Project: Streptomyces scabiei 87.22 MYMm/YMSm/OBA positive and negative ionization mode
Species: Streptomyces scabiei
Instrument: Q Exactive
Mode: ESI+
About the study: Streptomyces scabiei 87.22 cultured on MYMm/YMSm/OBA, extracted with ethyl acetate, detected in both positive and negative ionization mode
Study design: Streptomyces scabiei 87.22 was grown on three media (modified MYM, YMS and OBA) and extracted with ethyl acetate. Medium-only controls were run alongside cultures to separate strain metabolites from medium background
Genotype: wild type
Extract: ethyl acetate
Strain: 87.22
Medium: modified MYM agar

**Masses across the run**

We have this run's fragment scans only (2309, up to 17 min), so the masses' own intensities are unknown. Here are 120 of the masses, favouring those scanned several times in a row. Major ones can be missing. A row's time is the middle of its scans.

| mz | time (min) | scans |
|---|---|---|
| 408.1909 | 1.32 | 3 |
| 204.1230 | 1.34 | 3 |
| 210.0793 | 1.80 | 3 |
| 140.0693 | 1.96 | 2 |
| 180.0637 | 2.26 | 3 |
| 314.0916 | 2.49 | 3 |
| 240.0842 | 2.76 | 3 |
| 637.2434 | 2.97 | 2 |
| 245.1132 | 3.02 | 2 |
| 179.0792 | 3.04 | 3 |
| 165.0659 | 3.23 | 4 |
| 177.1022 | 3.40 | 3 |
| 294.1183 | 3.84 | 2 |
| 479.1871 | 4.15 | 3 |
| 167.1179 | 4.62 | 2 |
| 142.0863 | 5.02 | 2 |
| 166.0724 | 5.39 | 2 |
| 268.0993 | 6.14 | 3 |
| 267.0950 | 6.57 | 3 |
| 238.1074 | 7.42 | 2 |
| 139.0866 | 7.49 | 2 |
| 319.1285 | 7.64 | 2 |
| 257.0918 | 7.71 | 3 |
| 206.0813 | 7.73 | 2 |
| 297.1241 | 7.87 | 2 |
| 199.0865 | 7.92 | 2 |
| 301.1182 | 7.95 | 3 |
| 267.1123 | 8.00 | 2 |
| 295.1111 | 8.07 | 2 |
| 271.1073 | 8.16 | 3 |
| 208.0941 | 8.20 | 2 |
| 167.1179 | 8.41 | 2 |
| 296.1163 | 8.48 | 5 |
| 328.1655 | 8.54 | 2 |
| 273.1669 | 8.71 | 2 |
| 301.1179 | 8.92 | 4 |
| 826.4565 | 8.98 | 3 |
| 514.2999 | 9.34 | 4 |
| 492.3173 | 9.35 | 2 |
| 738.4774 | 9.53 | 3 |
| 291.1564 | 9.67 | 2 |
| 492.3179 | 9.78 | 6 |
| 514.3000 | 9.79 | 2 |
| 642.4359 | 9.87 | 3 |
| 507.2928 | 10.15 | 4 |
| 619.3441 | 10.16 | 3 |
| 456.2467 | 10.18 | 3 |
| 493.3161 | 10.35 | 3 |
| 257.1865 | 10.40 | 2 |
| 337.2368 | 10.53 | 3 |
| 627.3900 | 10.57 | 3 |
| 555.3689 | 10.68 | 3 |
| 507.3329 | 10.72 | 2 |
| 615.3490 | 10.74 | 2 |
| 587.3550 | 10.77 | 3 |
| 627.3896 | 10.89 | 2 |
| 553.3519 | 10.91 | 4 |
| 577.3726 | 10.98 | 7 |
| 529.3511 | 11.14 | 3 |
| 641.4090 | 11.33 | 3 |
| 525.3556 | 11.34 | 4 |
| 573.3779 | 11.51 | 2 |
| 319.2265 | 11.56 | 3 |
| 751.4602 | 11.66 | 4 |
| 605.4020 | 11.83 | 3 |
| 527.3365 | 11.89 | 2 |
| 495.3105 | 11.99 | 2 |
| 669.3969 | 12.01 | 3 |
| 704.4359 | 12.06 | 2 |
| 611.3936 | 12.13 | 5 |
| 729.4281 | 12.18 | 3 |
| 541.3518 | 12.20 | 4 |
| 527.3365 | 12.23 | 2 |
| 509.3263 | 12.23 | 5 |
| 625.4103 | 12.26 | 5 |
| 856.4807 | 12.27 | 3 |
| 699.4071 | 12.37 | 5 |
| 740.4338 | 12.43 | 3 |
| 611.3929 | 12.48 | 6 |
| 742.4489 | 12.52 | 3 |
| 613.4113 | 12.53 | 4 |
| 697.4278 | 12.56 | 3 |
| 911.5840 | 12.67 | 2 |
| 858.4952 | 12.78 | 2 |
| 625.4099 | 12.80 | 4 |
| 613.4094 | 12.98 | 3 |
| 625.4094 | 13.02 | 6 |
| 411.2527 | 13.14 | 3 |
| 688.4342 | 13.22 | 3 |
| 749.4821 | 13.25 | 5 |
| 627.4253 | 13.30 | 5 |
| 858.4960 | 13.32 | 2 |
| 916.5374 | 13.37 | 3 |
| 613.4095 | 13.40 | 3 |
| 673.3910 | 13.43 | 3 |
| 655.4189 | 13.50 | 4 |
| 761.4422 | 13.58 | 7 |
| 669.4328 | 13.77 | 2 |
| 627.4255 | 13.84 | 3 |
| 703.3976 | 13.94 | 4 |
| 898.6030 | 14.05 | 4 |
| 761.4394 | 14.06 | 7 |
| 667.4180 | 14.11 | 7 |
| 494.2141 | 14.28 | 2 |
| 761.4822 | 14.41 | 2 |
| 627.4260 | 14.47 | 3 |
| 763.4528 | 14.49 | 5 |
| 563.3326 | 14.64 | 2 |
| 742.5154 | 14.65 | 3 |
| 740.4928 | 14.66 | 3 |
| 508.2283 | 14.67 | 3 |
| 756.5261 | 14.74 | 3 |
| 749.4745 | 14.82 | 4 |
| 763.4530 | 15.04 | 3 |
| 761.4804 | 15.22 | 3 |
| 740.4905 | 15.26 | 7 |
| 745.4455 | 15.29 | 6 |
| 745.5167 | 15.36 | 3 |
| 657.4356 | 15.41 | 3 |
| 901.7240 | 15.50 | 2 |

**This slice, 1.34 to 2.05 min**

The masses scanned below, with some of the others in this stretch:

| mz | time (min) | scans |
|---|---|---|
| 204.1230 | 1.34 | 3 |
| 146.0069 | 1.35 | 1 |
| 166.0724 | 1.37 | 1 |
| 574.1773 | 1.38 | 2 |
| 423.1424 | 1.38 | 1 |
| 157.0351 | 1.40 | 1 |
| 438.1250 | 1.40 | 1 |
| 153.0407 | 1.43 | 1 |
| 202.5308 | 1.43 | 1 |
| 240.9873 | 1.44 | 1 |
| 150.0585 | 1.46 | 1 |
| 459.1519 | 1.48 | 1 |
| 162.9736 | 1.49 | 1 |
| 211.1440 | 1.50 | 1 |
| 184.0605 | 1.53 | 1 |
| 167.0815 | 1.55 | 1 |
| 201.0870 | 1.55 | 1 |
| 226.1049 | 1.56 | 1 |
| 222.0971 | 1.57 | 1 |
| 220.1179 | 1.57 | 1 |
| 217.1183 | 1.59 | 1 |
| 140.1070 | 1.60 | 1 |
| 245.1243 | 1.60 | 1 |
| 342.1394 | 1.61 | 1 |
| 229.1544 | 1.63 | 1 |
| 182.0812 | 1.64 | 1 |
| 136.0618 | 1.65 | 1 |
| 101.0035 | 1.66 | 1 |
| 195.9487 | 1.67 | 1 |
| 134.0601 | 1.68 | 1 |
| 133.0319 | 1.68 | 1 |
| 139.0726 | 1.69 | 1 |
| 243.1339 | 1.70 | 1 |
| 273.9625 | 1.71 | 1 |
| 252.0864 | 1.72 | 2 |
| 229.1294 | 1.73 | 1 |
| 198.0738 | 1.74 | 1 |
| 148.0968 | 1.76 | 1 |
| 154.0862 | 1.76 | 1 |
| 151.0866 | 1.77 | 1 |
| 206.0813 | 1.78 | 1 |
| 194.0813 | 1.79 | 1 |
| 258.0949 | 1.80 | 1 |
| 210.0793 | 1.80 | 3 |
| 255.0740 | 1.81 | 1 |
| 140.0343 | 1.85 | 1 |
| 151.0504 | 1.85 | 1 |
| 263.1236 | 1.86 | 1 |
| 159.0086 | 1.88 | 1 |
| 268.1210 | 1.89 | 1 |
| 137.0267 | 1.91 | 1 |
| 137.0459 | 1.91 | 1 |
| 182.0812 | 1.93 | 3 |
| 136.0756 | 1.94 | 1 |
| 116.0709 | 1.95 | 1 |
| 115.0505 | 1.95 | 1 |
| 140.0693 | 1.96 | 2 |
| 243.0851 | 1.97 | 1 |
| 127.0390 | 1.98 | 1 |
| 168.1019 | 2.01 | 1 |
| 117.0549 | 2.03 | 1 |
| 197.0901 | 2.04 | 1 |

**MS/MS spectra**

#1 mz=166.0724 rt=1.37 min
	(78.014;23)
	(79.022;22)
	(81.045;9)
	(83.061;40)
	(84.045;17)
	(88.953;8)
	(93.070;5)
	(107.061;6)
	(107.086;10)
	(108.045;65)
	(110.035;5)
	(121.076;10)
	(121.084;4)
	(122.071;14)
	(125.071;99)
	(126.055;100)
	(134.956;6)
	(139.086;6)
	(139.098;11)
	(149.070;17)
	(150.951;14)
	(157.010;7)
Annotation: Fragments with one fitting formula: 126.055 C6H8NO2+, 125.071 C6H9N2O+, 122.071 C6H8N3+, 121.076 C7H9N2+, 108.045 C6H6NO+, 107.061 C6H7N2+, 93.070 C7H9+, 81.045 C4H5N2+.

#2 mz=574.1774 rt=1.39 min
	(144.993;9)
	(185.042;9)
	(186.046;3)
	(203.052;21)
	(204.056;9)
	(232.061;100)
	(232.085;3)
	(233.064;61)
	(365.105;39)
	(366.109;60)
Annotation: Candidate ion formulas, none certain: C32H27F3N3O2S+, score 0.50.

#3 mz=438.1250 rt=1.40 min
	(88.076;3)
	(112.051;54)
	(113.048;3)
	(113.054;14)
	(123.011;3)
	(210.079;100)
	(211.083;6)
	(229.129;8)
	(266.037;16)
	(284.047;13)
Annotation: Fragments with one fitting formula: 112.051 C4H6N3O+. Candidate ion formulas, none certain: C17H20N5O9+, score 0.15.

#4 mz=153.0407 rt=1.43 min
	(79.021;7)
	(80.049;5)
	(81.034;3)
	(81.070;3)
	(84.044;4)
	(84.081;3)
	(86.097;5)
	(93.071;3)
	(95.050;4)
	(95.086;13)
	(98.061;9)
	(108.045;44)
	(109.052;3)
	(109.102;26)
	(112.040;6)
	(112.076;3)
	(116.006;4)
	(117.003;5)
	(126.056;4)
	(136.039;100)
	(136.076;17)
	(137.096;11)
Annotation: Fragments with one fitting formula: 112.040 C5H6NO2+, 108.045 C6H6NO+, 98.061 C5H8NO+.

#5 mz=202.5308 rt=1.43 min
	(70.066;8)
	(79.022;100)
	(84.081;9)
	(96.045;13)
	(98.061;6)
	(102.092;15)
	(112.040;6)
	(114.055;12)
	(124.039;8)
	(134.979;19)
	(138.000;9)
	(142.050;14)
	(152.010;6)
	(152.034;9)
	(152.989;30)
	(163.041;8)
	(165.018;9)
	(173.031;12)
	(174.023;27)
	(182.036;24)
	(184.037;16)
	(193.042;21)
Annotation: Not annotated.

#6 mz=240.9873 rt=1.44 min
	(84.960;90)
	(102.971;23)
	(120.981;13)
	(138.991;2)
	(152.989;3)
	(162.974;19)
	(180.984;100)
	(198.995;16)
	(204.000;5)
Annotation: Reads as inorganic or metal-containing ion. (p = 0.80)

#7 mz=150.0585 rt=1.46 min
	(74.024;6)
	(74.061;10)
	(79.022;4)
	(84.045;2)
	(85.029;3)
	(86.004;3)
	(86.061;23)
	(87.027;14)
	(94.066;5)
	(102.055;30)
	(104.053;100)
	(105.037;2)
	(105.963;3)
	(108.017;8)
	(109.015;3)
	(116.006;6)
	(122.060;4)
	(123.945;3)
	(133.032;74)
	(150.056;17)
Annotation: [M+H]+ of C5H11NO2S, probably Methionine, CSCCC(N)C(=O)O. (p = 0.90). Likely class: Carboxylic acids and derivatives.
Candidates for C5H11NO2S [M+H]+, with the chance of each: Methionine, CSCCC(N)C(=O)O, p=90%; other, p=10%
Peak assignments: 133.032: C5H9O2S+ loss of NH3; 104.053: C4H10NS+ loss of CH2O2; 102.055: C4H8NO2+ loss of CH4S; 87.027: C4H7S+ loss of CH5NO2; 86.061: C4H8NO+ loss of CH4OS; 74.061: C3H8NO+ loss of C2H4OS; 74.024: C2H4NO2+ loss of C3H8S

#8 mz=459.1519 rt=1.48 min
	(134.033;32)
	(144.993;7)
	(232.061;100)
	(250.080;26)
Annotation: Candidate ion formulas, none certain: C16H28N4NaO8S+, score 0.10.

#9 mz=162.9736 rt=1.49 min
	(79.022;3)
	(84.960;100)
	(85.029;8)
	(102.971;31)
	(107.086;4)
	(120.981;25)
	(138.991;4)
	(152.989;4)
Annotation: Probably not a sample metabolite as such: calcium adduct ion, CaC3H7O3S+. (p = 0.65)

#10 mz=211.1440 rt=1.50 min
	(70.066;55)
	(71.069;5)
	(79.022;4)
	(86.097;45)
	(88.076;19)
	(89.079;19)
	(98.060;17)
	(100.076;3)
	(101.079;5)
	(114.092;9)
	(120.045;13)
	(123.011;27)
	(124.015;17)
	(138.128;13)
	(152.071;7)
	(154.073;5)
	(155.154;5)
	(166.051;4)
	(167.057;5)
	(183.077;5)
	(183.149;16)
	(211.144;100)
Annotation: [M+H]+ of C11H18N2O2; a weak lead is Cyclo(proline-leucine), CC(C)CC1NC(=O)C2CCCN2C1=O or something close to it. (p = 0.60).
Candidates for C11H18N2O2 [M+H]+, with the chance of each: Cyclo(proline-leucine), CC(C)CC1NC(=O)C2CCCN2C1=O, p=39%; other, p=61%
Peak assignments: 211.144: precursor; 183.149: C10H19N2O+ loss of CO; 155.154: C9H19N2+ loss of C2O2; 152.071: C8H10NO2+ loss of C3H9N; 138.128: C9H16N+ loss of C2H3NO2; 114.092: C6H12NO+ loss of C5H7NO; 100.076: C5H10NO+ loss of C6H9NO; 98.060: C5H8NO+ loss of C6H11NO; 88.076: C4H10NO+ loss of C7H9NO; 86.097: C5H12N+ loss of C6H7NO2; 70.066: C4H8N+ loss of C7H11NO2

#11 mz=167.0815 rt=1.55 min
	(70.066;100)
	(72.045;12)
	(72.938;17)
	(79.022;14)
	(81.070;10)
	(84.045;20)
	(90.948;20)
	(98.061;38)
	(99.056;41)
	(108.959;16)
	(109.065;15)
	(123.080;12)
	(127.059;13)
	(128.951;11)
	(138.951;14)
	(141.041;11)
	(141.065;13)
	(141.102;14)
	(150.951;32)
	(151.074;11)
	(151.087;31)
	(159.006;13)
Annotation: Ion formula probably C8H11N2O2+. This ion alone may not settle the call. (p = 0.88).
Peak assignments: 141.065: C6H9N2O2+ loss of C2H2; 109.065: C7H9O+ loss of CH2N2O; 99.056: C4H7N2O+ loss of C4H4O; 98.061: C5H8NO+ loss of C3H3NO; 84.045: C4H6NO+ loss of C4H5NO; 81.070: C6H9+ loss of C2H2N2O2; 72.045: C3H6NO+ loss of C5H5NO; 70.066: C4H8N+ loss of C4H3NO2

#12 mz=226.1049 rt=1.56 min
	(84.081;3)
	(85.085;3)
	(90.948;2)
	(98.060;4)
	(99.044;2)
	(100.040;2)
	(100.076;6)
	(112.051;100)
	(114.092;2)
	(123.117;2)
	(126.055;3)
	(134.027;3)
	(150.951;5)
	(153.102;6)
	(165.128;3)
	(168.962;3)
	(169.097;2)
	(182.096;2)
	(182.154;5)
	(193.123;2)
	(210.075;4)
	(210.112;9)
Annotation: Ion formula probably C9H17NNaO4+. A better scan would help confirm this.

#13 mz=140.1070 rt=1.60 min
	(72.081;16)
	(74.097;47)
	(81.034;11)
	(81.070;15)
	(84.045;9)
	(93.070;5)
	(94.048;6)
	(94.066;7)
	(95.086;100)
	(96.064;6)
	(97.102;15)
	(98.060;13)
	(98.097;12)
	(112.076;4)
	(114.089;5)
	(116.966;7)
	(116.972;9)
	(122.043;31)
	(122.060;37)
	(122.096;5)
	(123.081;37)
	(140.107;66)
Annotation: Ion C8H14NO+, likely [M+H]+ of C8H13NO; structure open. (p = 0.84).
Peak assignments: 140.107: precursor; 123.081: C8H11O+ loss of NH3; 122.096: C8H12N+ loss of H2O; 112.076: C6H10NO+ loss of C2H4; 98.097: C6H12N+ loss of C2H2O; 98.060: C5H8NO+ loss of C3H6; 97.102: C7H13+ loss of HNCO; 95.086: C7H11+ loss of CH3NO; 94.066: C6H8N+ loss of C2H6O; 93.070: C7H9+ loss of CH5NO; 84.045: C4H6NO+ loss of C4H8; 81.070: C6H9+ loss of C2H5NO; 81.034: C5H5O+ loss of C3H9N; 74.097: C4H12N+ loss of C4H2O; 72.081: C4H10N+ loss of C4H4O

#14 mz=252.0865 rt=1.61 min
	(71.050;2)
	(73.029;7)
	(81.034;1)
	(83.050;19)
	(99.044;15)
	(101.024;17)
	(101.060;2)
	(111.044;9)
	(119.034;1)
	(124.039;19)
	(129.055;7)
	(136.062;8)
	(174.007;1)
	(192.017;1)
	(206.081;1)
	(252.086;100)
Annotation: Ion formula C12H14NO5+; adduct and structure open. (p = 0.92).
Peak assignments: 252.086: precursor; 206.081: C11H12NO3+ loss of CH2O2; 129.055: C6H9O3+ loss of C6H5NO2; 124.039: C6H6NO2+ loss of C6H8O3; 111.044: C6H7O2+ loss of C6H7NO3; 101.060: C5H9O2+ loss of C7H5NO3; 101.024: C4H5O3+ loss of C8H9NO2; 99.044: C5H7O2+ loss of C7H7NO3; 83.050: C5H7O+ loss of C7H7NO4; 73.029: C3H5O2+ loss of C9H9NO3; 71.050: C4H7O+ loss of C8H7NO4

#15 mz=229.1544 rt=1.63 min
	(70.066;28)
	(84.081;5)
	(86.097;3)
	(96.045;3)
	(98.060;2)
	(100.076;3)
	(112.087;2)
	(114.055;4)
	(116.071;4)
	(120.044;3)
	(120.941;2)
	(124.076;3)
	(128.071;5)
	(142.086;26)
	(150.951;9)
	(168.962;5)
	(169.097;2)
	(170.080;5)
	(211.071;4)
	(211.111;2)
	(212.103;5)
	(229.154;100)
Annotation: Ion formula probably C11H21N2O3+. (p = 0.57).
Peak assignments: 229.154: precursor; 169.097: C8H13N2O2+ loss of C3H8O; 142.086: C7H12NO2+ loss of C4H9NO; 128.071: C6H10NO2+ loss of C5H11NO; 124.076: C7H10NO+ loss of C4H11NO2; 120.044: C7H6NO+; 116.071: C5H10NO2+ loss of C6H11NO; 114.055: C5H8NO2+ loss of C6H13NO; 100.076: C5H10NO+ loss of C6H11NO2; 98.060: C5H8NO+ loss of C6H13NO2; 96.045: C5H6NO+ loss of C6H15NO2; 86.097: C5H12N+ loss of C6H9NO3; 84.081: C5H10N+ loss of C6H11NO3; 70.066: C4H8N+ loss of C7H13NO3

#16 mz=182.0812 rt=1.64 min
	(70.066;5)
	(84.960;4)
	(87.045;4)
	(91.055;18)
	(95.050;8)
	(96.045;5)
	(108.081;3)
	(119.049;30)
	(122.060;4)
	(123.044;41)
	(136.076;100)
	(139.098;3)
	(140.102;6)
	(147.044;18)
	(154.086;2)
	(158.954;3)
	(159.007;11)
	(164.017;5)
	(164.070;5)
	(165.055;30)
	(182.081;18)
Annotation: Level 2: Tyrosine | C9H11NO3 | [M+H]+ | NC(Cc1ccc(O)cc1)C(=O)O.
Peak assignments: 182.081: precursor; 165.055: C9H9O3+ loss of NH3; 147.044: C9H7O2+ loss of H2O + NH3; 136.076: C8H10NO+ loss of CH2O2; 123.044: C7H7O2+ loss of C2H5NO; 119.049: C8H7O+ loss of CH5NO2; 95.050: C6H7O+ loss of C3H5NO2; 91.055: C7H7+ loss of C2H5NO3

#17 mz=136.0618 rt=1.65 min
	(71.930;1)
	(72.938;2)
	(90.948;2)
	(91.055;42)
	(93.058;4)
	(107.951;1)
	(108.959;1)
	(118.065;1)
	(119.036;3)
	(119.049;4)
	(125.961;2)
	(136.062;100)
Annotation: Ion formula C5H6N5+; adduct and structure open.

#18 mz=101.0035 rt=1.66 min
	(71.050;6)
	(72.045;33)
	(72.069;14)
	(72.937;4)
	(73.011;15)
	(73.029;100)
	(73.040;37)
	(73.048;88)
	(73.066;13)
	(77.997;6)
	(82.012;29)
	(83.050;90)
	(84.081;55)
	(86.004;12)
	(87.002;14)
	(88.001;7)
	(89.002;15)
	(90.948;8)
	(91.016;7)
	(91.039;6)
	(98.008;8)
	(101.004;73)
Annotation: No annotation.

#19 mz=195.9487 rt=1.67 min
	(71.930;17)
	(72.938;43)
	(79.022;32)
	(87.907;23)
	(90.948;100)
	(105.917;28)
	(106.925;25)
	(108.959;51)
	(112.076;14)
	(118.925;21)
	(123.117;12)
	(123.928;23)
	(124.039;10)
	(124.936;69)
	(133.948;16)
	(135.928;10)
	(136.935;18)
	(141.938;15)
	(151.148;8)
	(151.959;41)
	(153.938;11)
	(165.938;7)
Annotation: Reads as inorganic or metal-containing ion. (p = 0.80)

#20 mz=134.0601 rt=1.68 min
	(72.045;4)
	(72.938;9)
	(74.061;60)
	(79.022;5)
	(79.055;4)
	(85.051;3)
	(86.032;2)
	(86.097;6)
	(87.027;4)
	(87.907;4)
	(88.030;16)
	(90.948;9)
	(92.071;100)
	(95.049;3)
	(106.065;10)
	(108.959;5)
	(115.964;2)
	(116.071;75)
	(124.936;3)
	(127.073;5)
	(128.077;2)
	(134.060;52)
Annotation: Ion formula probably C8H8NO+. Much of the strong signal is not assigned to this ion.

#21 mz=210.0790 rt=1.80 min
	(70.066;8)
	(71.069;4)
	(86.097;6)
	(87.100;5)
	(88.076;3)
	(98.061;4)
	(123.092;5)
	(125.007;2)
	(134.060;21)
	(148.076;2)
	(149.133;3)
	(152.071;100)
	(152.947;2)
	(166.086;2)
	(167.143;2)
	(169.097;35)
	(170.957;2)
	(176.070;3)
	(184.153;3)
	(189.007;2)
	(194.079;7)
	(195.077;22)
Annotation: Fragments with one fitting formula: 86.097 C5H12N+.

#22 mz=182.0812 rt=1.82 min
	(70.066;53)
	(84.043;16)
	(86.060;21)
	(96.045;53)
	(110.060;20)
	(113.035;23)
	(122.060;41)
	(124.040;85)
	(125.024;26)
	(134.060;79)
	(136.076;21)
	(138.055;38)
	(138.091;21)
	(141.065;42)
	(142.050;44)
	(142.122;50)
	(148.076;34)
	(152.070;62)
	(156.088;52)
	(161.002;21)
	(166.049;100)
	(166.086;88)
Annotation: Ion formula C9H12NO3+; adduct and structure open. (p = 1.00).
Peak assignments: 166.049: C8H8NO3+ loss of CH4; 152.070: C8H10NO2+ loss of CH2O; 142.050: C6H8NO3+ loss of C3H4; 138.091: C8H12NO+ loss of CO2; 138.055: C7H8NO2+ loss of C2H4O; 136.076: C8H10NO+ loss of CH2O2; 134.060: C8H8NO+ loss of CH4O2; 125.024: C6H5O3+ loss of C3H7N; 124.040: C6H6NO2+ loss of C3H6O; 122.060: C7H8NO+ loss of C2H4O2; 110.060: C6H8NO+ loss of C3H4O2; 96.045: C5H6NO+ loss of C4H6O2; 86.060: C4H8NO+ loss of C5H4O2; 70.066: C4H8N+ loss of C5H4O3

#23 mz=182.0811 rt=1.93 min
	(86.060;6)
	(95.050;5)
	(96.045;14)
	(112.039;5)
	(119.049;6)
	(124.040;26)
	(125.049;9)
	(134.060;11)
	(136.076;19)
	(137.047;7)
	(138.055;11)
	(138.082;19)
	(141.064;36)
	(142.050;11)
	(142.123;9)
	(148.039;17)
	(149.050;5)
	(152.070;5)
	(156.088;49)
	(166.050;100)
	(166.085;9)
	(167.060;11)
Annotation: Ion C9H12NO3+, likely [M+H]+ of C9H11NO3; structure open. (p = 0.78).
Peak assignments: 166.050: C8H8NO3+ loss of CH4; 152.070: C8H10NO2+ loss of CH2O; 148.039: C8H6NO2+; 142.050: C6H8NO3+ loss of C3H4; 138.055: C7H8NO2+ loss of C2H4O; 136.076: C8H10NO+ loss of CH2O2; 134.060: C8H8NO+ loss of CH4O2; 124.040: C6H6NO2+ loss of C3H6O; 119.049: C8H7O+ loss of CH5NO2; 112.039: C5H6NO2+ loss of C4H6O; 96.045: C5H6NO+ loss of C4H6O2; 95.050: C6H7O+ loss of C3H5NO2; 86.060: C4H8NO+ loss of C5H4O2

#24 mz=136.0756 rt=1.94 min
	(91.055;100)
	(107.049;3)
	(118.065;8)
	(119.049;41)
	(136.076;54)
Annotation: Ion formula C8H10NO+; adduct and structure open. (p = 1.00).
Peak assignments: 136.076: precursor; 119.049: C8H7O+ loss of NH3; 118.065: C8H8N+ loss of H2O; 91.055: C7H7+ loss of CH3NO

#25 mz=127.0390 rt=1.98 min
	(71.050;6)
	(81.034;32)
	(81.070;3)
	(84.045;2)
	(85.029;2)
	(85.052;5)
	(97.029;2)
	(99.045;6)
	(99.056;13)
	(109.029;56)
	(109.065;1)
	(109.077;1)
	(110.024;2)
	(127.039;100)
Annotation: Ion formula C6H7O3+; adduct and structure open. (p = 1.00).
Peak assignments: 127.039: precursor; 109.029: C6H5O2+ loss of H2O; 99.045: C5H7O2+ loss of CO; 81.034: C5H5O+ loss of CH2O2; 71.050: C4H7O+ loss of C2O2

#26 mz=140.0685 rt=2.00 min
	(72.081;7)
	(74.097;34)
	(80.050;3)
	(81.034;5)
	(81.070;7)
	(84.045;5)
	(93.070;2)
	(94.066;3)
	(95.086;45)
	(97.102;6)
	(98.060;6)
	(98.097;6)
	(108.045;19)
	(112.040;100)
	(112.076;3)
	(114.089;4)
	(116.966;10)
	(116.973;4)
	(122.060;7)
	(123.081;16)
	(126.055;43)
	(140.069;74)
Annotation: Fragments with one fitting formula: 98.060 C5H8NO+, 84.045 C4H6NO+.

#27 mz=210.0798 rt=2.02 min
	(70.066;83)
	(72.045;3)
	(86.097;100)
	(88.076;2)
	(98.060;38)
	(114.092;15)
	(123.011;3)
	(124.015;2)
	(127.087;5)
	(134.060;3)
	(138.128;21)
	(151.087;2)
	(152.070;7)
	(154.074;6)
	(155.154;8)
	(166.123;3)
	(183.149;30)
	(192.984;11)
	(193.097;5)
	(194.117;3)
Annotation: Ion formula probably C7H16NO4S+. (p = 0.53).
Candidates for C7H15NO4S [M+H]+, with the chance of each: 3[N-Morpholino]propane sulfonic acid, O=S(=O)(O)CCCN1CCOCC1, p=36%; other, p=64%
Peak assignments: 114.092: C6H12NO+ loss of CH4O3S; 98.060: C5H8NO+; 86.097: C5H12N+ loss of C2H4O4S; 70.066: C4H8N+ loss of C3H8O4S

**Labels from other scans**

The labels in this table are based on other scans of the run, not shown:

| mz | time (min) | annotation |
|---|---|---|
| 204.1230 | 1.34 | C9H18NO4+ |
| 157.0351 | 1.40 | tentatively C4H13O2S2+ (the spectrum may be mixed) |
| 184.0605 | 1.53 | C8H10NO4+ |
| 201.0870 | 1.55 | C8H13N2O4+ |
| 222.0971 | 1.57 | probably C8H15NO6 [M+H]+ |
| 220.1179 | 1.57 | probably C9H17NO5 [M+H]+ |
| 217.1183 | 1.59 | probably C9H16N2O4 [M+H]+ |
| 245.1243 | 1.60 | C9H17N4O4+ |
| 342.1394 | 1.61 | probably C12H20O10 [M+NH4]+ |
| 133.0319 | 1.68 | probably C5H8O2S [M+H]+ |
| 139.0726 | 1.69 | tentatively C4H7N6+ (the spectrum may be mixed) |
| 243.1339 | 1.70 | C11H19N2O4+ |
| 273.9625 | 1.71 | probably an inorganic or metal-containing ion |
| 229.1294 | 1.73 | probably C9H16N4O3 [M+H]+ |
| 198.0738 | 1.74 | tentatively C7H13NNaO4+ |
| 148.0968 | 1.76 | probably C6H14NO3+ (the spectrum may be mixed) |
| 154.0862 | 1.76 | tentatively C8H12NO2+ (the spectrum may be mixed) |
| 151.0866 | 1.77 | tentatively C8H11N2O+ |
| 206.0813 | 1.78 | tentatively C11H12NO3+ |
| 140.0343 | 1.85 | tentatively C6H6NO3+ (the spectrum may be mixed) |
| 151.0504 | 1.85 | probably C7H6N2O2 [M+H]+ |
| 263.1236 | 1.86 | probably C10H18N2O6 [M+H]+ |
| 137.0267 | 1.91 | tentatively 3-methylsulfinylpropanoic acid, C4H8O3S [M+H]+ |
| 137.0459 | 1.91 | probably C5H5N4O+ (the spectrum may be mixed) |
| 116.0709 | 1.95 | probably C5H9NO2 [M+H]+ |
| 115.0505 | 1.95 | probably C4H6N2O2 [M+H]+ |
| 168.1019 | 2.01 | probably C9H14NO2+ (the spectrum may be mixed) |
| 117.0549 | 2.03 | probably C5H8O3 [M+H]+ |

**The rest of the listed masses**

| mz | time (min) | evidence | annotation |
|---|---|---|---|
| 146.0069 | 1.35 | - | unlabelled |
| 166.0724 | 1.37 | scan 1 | unlabelled |
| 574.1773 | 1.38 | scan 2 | unlabelled |
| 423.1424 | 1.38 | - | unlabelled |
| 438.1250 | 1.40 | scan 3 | unlabelled |
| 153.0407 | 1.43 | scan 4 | unlabelled |
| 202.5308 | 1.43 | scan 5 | unlabelled |
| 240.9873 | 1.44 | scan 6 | probably an inorganic or metal-containing ion |
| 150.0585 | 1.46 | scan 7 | likely Methionine, C5H11NO2S [M+H]+ |
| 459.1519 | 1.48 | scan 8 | unlabelled |
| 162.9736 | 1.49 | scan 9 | probably a calcium adduct ion |
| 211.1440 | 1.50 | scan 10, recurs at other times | tentatively Cyclo(proline-leucine) or an isomer, C11H18N2O2 [M+H]+ (perhaps background, or a peak's tail) |
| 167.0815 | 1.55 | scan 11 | tentatively C8H11N2O2+ |
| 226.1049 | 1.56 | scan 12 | tentatively C9H17NNaO4+ |
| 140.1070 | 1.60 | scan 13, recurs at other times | probably C8H13NO [M+H]+ (perhaps background, or a peak's tail) |
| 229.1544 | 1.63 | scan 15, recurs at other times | tentatively C11H21N2O3+ (perhaps background, or a peak's tail) |
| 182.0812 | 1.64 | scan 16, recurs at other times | putatively Tyrosine, C9H11NO3 [M+H]+ (perhaps background, or a peak's tail) |
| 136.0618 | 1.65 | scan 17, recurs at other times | probably C5H6N5+ (perhaps background, or a peak's tail) |
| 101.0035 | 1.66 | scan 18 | unlabelled |
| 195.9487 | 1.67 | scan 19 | probably an inorganic or metal-containing ion |
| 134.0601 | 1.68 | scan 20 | tentatively C8H8NO+ (the spectrum may be mixed) |
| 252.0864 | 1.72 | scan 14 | C12H14NO5+ |
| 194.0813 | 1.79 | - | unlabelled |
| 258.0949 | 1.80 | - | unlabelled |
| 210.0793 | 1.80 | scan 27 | tentatively C7H16NO4S+ |
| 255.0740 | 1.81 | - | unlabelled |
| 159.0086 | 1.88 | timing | probably [M+Na]+ of the molecule that gives 137.0267 (tentatively 3-methylsulfinylpropanoic acid) |
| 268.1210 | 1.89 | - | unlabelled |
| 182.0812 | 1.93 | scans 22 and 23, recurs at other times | probably C9H11NO3 [M+H]+ (perhaps background, or a peak's tail) |
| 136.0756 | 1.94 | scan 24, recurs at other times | C8H10NO+ (perhaps background, or a peak's tail) |
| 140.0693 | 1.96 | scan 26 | unlabelled |
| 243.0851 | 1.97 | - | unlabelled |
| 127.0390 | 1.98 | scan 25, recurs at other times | C6H7O3+ (perhaps background, or a peak's tail) |
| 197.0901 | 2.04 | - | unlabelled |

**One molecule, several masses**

- At 1.91 min, 2 masses probably come from one molecule, tentatively 3-methylsulfinylpropanoic acid (C4H8O3S): 137.0267 [M+H]+ and 159.0086 [M+Na]+.